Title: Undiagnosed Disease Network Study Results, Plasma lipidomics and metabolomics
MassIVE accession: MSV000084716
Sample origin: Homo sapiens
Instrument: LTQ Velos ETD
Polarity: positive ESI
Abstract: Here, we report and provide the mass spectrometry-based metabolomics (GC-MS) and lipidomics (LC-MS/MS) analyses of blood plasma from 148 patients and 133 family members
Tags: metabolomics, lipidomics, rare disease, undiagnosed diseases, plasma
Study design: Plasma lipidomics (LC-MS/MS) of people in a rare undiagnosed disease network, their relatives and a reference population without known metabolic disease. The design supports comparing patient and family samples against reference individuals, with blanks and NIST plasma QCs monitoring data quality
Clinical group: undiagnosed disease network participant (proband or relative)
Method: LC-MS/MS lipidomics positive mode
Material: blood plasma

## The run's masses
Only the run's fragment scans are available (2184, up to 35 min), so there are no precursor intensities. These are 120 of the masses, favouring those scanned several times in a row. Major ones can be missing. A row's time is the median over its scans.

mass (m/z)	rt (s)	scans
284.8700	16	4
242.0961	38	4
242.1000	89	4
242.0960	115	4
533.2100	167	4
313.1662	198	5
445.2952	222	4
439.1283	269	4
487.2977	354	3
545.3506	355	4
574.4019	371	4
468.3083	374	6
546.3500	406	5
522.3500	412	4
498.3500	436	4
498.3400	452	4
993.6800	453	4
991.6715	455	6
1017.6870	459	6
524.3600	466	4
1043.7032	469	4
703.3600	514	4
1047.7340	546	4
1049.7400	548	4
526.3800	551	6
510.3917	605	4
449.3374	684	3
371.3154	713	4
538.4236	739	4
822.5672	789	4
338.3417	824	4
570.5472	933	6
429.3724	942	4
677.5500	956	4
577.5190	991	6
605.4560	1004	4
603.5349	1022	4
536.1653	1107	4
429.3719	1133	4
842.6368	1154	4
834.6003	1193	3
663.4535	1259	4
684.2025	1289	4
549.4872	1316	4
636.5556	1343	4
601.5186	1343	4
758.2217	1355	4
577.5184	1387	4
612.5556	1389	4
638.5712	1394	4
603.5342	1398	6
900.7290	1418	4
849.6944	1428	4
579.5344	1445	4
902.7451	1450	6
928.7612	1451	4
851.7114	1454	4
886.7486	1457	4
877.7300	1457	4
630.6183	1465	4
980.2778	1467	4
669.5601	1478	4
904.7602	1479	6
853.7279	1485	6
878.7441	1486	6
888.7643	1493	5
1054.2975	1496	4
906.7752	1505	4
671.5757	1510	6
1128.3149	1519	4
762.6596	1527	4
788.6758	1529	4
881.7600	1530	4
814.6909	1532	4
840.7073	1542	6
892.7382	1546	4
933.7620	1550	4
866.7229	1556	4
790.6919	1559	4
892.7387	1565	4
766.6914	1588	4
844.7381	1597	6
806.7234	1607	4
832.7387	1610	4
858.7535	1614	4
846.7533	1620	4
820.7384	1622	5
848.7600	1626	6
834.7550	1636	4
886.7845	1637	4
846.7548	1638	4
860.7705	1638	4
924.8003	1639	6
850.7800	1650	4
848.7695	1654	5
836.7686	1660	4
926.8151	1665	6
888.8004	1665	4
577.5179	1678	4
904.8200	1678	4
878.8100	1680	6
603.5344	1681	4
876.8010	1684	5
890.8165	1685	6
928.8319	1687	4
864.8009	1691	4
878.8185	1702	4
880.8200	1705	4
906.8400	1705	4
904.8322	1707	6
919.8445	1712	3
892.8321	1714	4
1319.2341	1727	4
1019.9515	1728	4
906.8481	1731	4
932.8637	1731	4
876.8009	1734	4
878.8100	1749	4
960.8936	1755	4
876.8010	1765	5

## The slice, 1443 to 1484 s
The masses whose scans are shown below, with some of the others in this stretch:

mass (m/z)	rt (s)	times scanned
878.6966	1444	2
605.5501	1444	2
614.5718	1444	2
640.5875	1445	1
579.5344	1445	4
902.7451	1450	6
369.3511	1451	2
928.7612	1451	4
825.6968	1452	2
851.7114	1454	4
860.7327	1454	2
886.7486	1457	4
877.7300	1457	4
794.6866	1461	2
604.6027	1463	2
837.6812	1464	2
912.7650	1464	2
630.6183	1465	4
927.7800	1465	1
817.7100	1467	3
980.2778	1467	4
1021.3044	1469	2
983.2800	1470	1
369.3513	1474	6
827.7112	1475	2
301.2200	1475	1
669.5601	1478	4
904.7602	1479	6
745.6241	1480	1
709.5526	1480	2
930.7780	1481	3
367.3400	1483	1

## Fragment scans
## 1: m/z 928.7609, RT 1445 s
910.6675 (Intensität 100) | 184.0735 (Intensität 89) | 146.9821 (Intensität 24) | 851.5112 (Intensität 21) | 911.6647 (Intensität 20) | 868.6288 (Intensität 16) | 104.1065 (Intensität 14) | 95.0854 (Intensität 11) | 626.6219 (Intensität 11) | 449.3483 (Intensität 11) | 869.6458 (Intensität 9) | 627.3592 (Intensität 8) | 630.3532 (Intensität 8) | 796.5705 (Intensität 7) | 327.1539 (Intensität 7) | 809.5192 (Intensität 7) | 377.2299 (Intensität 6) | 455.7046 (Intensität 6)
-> By mass alone: 104.1065 C5H14NO+, 95.0854 C7H11+. No formula scored well. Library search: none.

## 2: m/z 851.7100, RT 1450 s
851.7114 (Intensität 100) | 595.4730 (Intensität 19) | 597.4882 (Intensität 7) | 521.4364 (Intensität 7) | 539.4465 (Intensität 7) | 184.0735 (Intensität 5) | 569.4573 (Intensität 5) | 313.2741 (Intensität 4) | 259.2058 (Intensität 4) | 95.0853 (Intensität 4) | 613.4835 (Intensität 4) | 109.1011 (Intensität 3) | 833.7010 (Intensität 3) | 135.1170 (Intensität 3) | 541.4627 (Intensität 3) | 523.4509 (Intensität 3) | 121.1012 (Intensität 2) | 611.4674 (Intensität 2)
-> Composition C55H95O6+; not identified further. Class: Glycerolipids.
Annotated peaks:
95.0853 C7H11+
109.1011 C8H13+
121.1012 C9H13+
135.1170 C10H15+
259.2058 C18H27O+
313.2741 C19H37O3+
521.4364 C36H57O2+
523.4509 C36H59O2+
539.4465 C36H59O3+
541.4627 C36H61O3+
569.4573 C37H61O4+
595.4730 C39H63O4+
597.4882 C39H65O4+
611.4674 C39H63O5+
613.4835 C39H65O5+
833.7010 C55H93O5+
851.7114 C55H95O6+ precursor

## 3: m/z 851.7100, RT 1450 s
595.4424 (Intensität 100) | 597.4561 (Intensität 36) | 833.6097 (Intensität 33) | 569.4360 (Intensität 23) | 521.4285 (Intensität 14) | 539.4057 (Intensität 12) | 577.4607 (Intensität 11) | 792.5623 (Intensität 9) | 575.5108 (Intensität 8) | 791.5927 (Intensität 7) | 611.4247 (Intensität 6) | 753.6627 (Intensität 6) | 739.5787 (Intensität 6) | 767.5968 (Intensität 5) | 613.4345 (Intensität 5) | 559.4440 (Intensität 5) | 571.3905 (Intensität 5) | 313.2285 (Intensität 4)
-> Tentative composition C55H95O6+. This scan alone may not settle the call. Some main peaks are unassigned, so the spectrum may be mixed.

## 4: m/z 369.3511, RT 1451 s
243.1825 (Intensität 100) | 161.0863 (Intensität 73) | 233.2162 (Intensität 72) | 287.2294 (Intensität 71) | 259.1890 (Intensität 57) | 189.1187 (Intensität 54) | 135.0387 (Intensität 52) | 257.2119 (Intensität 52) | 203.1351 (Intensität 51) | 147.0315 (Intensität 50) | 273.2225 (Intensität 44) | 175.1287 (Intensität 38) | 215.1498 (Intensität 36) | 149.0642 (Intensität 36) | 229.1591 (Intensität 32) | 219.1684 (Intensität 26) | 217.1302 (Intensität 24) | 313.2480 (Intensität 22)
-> Composition C27H45+; not identified further. This scan alone may not settle the call. Some main peaks are unassigned, so the spectrum may be mixed.

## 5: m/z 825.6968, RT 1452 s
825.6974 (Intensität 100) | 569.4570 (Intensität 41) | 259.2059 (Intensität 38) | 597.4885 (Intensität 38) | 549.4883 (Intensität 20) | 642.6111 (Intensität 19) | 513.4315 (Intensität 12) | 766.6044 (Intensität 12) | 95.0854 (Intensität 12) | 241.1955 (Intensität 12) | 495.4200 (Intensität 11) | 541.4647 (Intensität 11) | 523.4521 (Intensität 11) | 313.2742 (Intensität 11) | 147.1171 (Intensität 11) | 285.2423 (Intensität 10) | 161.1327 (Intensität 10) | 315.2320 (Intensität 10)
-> Ion C53H93O6+, likely [M+H]+ of C53H92O6; structure open.
Annotated peaks:
95.0854 C7H11+
147.1171 C11H15+
161.1327 C12H17+
241.1955 C18H25+
259.2059 C18H27O+
285.2423 C17H33O3+
313.2742 C19H37O3+
315.2320 C21H31O2+
495.4200 C34H55O2+
513.4315 C34H57O3+
523.4521 C36H59O2+
549.4883 C35H65O4+
569.4570 C37H61O4+
597.4885 C39H65O4+
642.6111 C47H78+•
825.6974 C53H93O6+ precursor

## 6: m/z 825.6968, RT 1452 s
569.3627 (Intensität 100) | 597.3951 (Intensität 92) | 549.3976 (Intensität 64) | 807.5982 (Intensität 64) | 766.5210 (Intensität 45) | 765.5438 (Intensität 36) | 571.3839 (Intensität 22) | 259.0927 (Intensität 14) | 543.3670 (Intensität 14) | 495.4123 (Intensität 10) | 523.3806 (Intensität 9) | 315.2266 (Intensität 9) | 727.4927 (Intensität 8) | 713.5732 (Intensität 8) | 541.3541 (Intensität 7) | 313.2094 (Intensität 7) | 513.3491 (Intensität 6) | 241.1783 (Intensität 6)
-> Tentative composition C53H93O6+. This scan alone may not settle the call. Some main peaks are unassigned, so the spectrum may be mixed.

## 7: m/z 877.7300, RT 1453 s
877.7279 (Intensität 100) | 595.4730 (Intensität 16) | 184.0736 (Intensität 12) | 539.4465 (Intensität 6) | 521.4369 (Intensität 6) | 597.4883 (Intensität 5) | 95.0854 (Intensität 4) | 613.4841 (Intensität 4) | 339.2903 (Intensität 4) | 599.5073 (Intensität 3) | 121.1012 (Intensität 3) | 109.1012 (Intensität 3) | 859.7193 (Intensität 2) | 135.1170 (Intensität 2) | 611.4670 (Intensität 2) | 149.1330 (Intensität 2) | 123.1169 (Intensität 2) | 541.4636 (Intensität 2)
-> Precursor loses H2O to 859.7193. By mass alone: 149.1330 C11H17+, 135.1170 C10H15+, 123.1169 C9H15+, 121.1012 C9H13+, 109.1012 C8H13+, 95.0854 C7H11+. No formula scored well. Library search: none.

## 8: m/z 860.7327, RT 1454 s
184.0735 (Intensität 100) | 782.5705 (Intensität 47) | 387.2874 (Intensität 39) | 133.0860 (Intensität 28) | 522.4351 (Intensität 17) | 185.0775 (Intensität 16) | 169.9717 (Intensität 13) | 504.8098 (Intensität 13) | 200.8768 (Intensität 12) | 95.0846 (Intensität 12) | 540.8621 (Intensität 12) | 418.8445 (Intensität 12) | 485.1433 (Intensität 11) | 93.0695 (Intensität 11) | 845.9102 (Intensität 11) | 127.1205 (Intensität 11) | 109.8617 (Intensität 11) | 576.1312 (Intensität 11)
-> By mass alone: 133.0860 C6H13O3+, 93.0695 C7H9+. Commonly read as 133.0860 (polyethylene glycol unit), though other structures fit. No formula scored well. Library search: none.

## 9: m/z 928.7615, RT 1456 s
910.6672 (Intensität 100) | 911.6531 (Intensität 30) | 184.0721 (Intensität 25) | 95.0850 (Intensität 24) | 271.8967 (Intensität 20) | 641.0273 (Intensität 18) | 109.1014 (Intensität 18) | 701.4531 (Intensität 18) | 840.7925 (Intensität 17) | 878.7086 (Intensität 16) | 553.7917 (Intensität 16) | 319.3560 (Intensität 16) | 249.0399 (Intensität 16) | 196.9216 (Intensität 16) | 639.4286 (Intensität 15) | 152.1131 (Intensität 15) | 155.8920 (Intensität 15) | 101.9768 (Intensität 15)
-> By mass alone: 109.1014 C8H13+, 95.0850 C7H11+. No formula scored well. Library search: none.

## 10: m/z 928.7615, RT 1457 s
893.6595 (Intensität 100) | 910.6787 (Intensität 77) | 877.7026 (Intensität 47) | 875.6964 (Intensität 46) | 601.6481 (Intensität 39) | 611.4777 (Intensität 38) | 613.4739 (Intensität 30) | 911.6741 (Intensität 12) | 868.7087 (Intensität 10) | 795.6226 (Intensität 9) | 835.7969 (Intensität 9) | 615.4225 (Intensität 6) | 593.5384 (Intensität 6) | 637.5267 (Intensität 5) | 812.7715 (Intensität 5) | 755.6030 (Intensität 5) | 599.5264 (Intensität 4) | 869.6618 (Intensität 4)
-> Tentative composition C57H102NO8+. This ion alone may not settle the call. Some main peaks are unassigned, so the spectrum may be mixed.

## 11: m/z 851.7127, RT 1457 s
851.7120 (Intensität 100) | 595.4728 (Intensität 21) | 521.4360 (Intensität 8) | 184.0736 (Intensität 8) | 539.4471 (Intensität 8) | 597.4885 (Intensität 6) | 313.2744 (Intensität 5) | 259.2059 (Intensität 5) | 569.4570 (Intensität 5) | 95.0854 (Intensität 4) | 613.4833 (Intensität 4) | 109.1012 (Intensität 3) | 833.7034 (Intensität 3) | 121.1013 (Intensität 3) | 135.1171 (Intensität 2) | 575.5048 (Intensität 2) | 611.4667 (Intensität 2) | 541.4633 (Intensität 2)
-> Precursor loses H2O to 833.7034. By mass alone: 135.1171 C10H15+, 121.1013 C9H13+, 109.1012 C8H13+, 95.0854 C7H11+. No formula scored well. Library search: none.

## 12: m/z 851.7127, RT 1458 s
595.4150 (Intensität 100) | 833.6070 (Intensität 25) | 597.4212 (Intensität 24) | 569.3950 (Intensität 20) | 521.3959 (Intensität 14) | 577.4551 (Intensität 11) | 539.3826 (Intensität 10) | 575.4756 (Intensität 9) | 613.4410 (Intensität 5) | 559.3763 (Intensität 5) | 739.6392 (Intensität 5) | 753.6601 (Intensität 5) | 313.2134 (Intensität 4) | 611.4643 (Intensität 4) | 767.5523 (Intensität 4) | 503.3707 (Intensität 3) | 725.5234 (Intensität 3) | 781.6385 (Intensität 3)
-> Tentative composition C55H95O6+. This scan alone may not settle the call. Some main peaks are unassigned, so the spectrum may be mixed.

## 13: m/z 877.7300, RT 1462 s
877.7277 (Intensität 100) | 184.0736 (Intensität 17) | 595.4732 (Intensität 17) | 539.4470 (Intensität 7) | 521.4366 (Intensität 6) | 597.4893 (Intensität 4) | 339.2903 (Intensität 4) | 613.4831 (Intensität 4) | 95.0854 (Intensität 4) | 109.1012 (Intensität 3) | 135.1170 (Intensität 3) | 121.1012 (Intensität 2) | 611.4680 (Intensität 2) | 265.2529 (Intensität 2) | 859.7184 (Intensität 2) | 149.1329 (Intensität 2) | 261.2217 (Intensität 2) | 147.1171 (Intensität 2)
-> Precursor loses H2O to 859.7184. By mass alone: 149.1329 C11H17+, 147.1171 C11H15+, 135.1170 C10H15+, 121.1012 C9H13+, 109.1012 C8H13+, 95.0854 C7H11+. No formula scored well. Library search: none.

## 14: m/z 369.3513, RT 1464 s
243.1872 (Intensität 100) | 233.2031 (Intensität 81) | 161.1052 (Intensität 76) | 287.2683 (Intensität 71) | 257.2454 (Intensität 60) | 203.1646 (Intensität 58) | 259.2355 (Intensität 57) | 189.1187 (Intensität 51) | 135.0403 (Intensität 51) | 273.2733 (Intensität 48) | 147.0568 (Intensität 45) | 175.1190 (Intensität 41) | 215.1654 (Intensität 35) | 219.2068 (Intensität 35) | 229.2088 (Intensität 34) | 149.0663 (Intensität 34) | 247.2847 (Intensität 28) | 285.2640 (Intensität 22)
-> Composition C27H45+; not identified further. This scan alone may not settle the call. Some main peaks are unassigned, so the spectrum may be mixed.

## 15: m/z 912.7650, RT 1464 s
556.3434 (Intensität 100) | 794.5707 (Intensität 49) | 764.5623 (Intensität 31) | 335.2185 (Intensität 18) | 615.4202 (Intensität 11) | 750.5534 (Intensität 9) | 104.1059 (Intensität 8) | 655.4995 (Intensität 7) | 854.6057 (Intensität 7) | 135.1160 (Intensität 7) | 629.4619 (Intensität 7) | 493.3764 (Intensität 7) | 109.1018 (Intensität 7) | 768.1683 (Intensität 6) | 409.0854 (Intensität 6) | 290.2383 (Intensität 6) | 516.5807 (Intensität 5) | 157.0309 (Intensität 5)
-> Tentative composition C57H102NO7+. This scan alone may not settle the call.

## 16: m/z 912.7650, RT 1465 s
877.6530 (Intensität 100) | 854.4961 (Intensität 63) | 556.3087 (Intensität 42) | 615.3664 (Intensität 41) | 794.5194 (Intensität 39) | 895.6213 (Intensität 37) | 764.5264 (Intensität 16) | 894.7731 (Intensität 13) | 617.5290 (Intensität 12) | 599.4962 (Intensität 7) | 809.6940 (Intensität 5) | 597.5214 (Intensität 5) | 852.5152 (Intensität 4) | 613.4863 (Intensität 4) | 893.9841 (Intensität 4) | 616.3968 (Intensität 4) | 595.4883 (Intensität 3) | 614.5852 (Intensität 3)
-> Tentative composition C57H102NO7+. This scan alone may not settle the call. Some main peaks are unassigned, so the spectrum may be mixed.

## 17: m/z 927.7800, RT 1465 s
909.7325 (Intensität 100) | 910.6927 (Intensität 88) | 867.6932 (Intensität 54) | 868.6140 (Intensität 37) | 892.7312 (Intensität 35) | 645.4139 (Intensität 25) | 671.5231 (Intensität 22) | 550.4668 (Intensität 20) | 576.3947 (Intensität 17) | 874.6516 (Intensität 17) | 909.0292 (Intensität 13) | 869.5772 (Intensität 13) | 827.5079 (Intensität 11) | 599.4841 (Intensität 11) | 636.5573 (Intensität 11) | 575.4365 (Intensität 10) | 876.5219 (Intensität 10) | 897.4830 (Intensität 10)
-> Tentative composition C57H103N2O7+. This ion alone may not settle the call.

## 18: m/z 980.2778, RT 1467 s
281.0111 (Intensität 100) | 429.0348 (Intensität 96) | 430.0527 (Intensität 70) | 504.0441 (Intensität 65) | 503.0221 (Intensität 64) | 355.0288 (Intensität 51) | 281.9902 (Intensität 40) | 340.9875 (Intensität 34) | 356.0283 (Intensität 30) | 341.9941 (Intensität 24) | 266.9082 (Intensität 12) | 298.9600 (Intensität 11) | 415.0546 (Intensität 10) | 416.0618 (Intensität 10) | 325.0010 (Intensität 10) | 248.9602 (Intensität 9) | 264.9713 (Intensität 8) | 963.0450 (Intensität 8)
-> Likely siloxane background ion. This scan alone may not settle the call.

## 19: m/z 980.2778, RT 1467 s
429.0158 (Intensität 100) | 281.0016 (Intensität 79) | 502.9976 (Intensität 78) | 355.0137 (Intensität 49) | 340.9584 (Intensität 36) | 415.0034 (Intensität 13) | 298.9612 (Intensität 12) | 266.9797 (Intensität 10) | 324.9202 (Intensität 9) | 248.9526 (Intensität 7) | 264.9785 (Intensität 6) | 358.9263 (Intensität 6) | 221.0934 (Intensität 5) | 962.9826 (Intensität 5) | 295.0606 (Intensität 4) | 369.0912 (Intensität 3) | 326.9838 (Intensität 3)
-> Likely siloxane background ion. This scan alone may not settle the call.

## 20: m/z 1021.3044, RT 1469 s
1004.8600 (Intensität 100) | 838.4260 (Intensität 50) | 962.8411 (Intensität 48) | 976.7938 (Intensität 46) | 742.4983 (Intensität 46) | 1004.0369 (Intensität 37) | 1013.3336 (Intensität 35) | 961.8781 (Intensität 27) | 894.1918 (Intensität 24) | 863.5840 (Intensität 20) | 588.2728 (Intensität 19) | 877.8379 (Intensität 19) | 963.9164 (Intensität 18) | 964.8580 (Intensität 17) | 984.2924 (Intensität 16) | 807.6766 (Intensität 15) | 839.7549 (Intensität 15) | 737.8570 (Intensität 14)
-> Tentative composition C47H54N2NaO22+. This ion alone may not settle the call. Some main peaks are unassigned, so the spectrum may be mixed.

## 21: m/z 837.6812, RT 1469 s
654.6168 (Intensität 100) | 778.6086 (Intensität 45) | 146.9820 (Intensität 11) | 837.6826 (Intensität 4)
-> Likely the lipid SM 42:1;O2 (C47H95N2O6P, [M+Na]+).
Annotated peaks:
146.9820 C2H5NaO4P+
778.6086 C44H86NNaO6P+
837.6826 C47H95N2NaO6P+ precursor

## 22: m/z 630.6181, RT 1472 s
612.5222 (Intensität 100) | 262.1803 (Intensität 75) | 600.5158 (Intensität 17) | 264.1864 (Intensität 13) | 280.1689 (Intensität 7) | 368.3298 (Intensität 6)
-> Tentative composition C42H80NO2+. This scan alone may not settle the call. Some main peaks are unassigned, so the spectrum may be mixed.

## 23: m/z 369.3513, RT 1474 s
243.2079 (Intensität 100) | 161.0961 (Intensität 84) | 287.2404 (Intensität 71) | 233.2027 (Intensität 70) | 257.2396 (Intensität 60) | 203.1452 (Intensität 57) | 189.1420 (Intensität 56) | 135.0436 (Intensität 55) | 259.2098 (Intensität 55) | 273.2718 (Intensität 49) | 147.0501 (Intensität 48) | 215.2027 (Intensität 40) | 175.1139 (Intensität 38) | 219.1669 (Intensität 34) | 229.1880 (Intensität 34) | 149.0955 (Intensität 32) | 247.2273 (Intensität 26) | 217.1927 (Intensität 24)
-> Composition C27H45+; not identified further. This scan alone may not settle the call. Some main peaks are unassigned, so the spectrum may be mixed.

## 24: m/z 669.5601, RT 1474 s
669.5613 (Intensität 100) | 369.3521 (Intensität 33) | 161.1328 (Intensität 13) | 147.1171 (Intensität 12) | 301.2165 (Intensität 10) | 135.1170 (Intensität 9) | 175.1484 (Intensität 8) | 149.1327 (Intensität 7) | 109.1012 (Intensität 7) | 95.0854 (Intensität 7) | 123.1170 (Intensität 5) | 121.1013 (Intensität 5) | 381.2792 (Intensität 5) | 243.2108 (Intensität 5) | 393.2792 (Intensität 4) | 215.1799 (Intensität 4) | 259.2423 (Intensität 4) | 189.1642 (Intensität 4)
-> Formula candidates: C47H73O2+ 0.80. The first would be C47H72O2 as [M+H]+. If C47H73O2+: fragment formulas: 393.2792 C27H37O2+, 381.2792 C26H37O2+, 369.3521 C27H45+, 301.2165 C20H29O2+, 259.2423 C19H31+, 243.2108 C18H27+, 215.1799 C16H23+, 189.1642 C14H21+, 175.1484 C13H19+, 161.1328 C12H17+, 149.1327 C11H17+, 147.1171 C11H15+, 135.1170 C10H15+, 123.1170 C9H15+, 121.1013 C9H13+, 109.1012 C8H13+, 95.0854 C7H11+. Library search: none.

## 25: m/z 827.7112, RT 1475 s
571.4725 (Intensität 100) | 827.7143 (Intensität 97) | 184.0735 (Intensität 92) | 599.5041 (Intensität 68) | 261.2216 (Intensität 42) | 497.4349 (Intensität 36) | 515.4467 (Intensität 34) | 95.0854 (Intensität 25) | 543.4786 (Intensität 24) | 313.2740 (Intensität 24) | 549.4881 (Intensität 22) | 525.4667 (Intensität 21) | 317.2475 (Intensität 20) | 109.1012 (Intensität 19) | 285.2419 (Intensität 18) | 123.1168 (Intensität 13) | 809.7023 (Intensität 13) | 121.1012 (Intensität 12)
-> Precursor loses H2O to 809.7023. By mass alone: 123.1168 C9H15+, 121.1012 C9H13+, 109.1012 C8H13+, 95.0854 C7H11+. No formula scored well. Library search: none.

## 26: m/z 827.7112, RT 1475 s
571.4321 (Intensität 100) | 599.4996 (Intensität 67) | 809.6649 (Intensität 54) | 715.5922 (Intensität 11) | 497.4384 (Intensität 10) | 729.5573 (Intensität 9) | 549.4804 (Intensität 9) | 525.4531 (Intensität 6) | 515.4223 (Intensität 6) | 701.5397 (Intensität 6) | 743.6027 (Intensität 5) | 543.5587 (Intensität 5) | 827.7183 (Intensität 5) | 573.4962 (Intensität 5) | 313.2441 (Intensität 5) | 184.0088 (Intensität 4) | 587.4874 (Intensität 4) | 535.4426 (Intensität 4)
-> Tentative composition C53H95O6+.

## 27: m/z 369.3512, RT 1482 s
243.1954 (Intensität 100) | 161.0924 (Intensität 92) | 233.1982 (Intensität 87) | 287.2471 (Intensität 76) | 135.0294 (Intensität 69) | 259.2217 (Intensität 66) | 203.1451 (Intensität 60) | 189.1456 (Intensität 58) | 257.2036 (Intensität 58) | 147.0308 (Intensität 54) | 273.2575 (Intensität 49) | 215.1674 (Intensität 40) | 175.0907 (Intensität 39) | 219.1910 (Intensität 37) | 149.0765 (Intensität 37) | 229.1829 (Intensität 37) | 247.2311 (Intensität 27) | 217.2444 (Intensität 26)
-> Composition C27H45+; not identified further. This scan alone may not settle the call. Some main peaks are unassigned, so the spectrum may be mixed.

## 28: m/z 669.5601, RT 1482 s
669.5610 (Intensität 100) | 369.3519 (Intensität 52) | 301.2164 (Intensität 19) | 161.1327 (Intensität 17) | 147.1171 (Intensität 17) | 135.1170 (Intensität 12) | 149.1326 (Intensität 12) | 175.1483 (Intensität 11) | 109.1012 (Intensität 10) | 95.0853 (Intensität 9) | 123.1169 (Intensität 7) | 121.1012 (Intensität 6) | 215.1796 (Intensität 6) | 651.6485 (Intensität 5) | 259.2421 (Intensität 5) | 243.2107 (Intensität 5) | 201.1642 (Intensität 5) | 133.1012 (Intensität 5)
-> Formula candidates: C47H73O2+ 0.75. The first would be C47H72O2 as [M+H]+. If C47H73O2+: assigned product ions: 369.3519 C27H45+, 301.2164 C20H29O2+, 259.2421 C19H31+, 243.2107 C18H27+, 215.1796 C16H23+, 201.1642 C15H21+, 175.1483 C13H19+, 161.1327 C12H17+, 149.1326 C11H17+, 147.1171 C11H15+, 135.1170 C10H15+, 133.1012 C10H13+, 123.1169 C9H15+, 121.1012 C9H13+, 109.1012 C8H13+, 95.0853 C7H11+. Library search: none.

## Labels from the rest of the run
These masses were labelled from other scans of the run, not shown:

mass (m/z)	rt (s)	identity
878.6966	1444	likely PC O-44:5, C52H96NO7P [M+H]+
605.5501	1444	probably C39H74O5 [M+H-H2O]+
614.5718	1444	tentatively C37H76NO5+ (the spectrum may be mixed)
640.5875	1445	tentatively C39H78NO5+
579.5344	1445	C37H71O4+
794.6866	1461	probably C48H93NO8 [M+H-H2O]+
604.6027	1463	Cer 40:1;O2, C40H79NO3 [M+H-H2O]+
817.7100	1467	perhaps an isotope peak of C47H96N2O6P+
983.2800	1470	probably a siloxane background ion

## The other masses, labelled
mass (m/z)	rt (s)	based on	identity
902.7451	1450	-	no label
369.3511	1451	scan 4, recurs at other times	probably C27H45+ (the spectrum may be mixed) (perhaps background, or a peak's tail)
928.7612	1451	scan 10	tentatively C57H102NO8+ (the spectrum may be mixed)
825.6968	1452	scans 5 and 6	probably C53H92O6 [M+H]+
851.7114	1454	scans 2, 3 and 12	C55H95O6+
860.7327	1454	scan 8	no label
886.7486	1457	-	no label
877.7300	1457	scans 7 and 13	no label
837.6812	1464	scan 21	likely SM 42:1;O2, C47H95N2O6P [M+Na]+
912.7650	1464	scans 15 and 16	tentatively C57H102NO7+
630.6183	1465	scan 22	tentatively C42H80NO2+ (the spectrum may be mixed)
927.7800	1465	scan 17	tentatively C57H103N2O7+
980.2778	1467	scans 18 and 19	probably a siloxane background ion
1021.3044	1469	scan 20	tentatively C47H54N2NaO22+ (the spectrum may be mixed)
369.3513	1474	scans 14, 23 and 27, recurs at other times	probably C27H45+ (the spectrum may be mixed) (perhaps background, or a peak's tail)
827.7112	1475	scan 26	tentatively C53H95O6+
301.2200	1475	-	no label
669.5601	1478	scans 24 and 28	no label
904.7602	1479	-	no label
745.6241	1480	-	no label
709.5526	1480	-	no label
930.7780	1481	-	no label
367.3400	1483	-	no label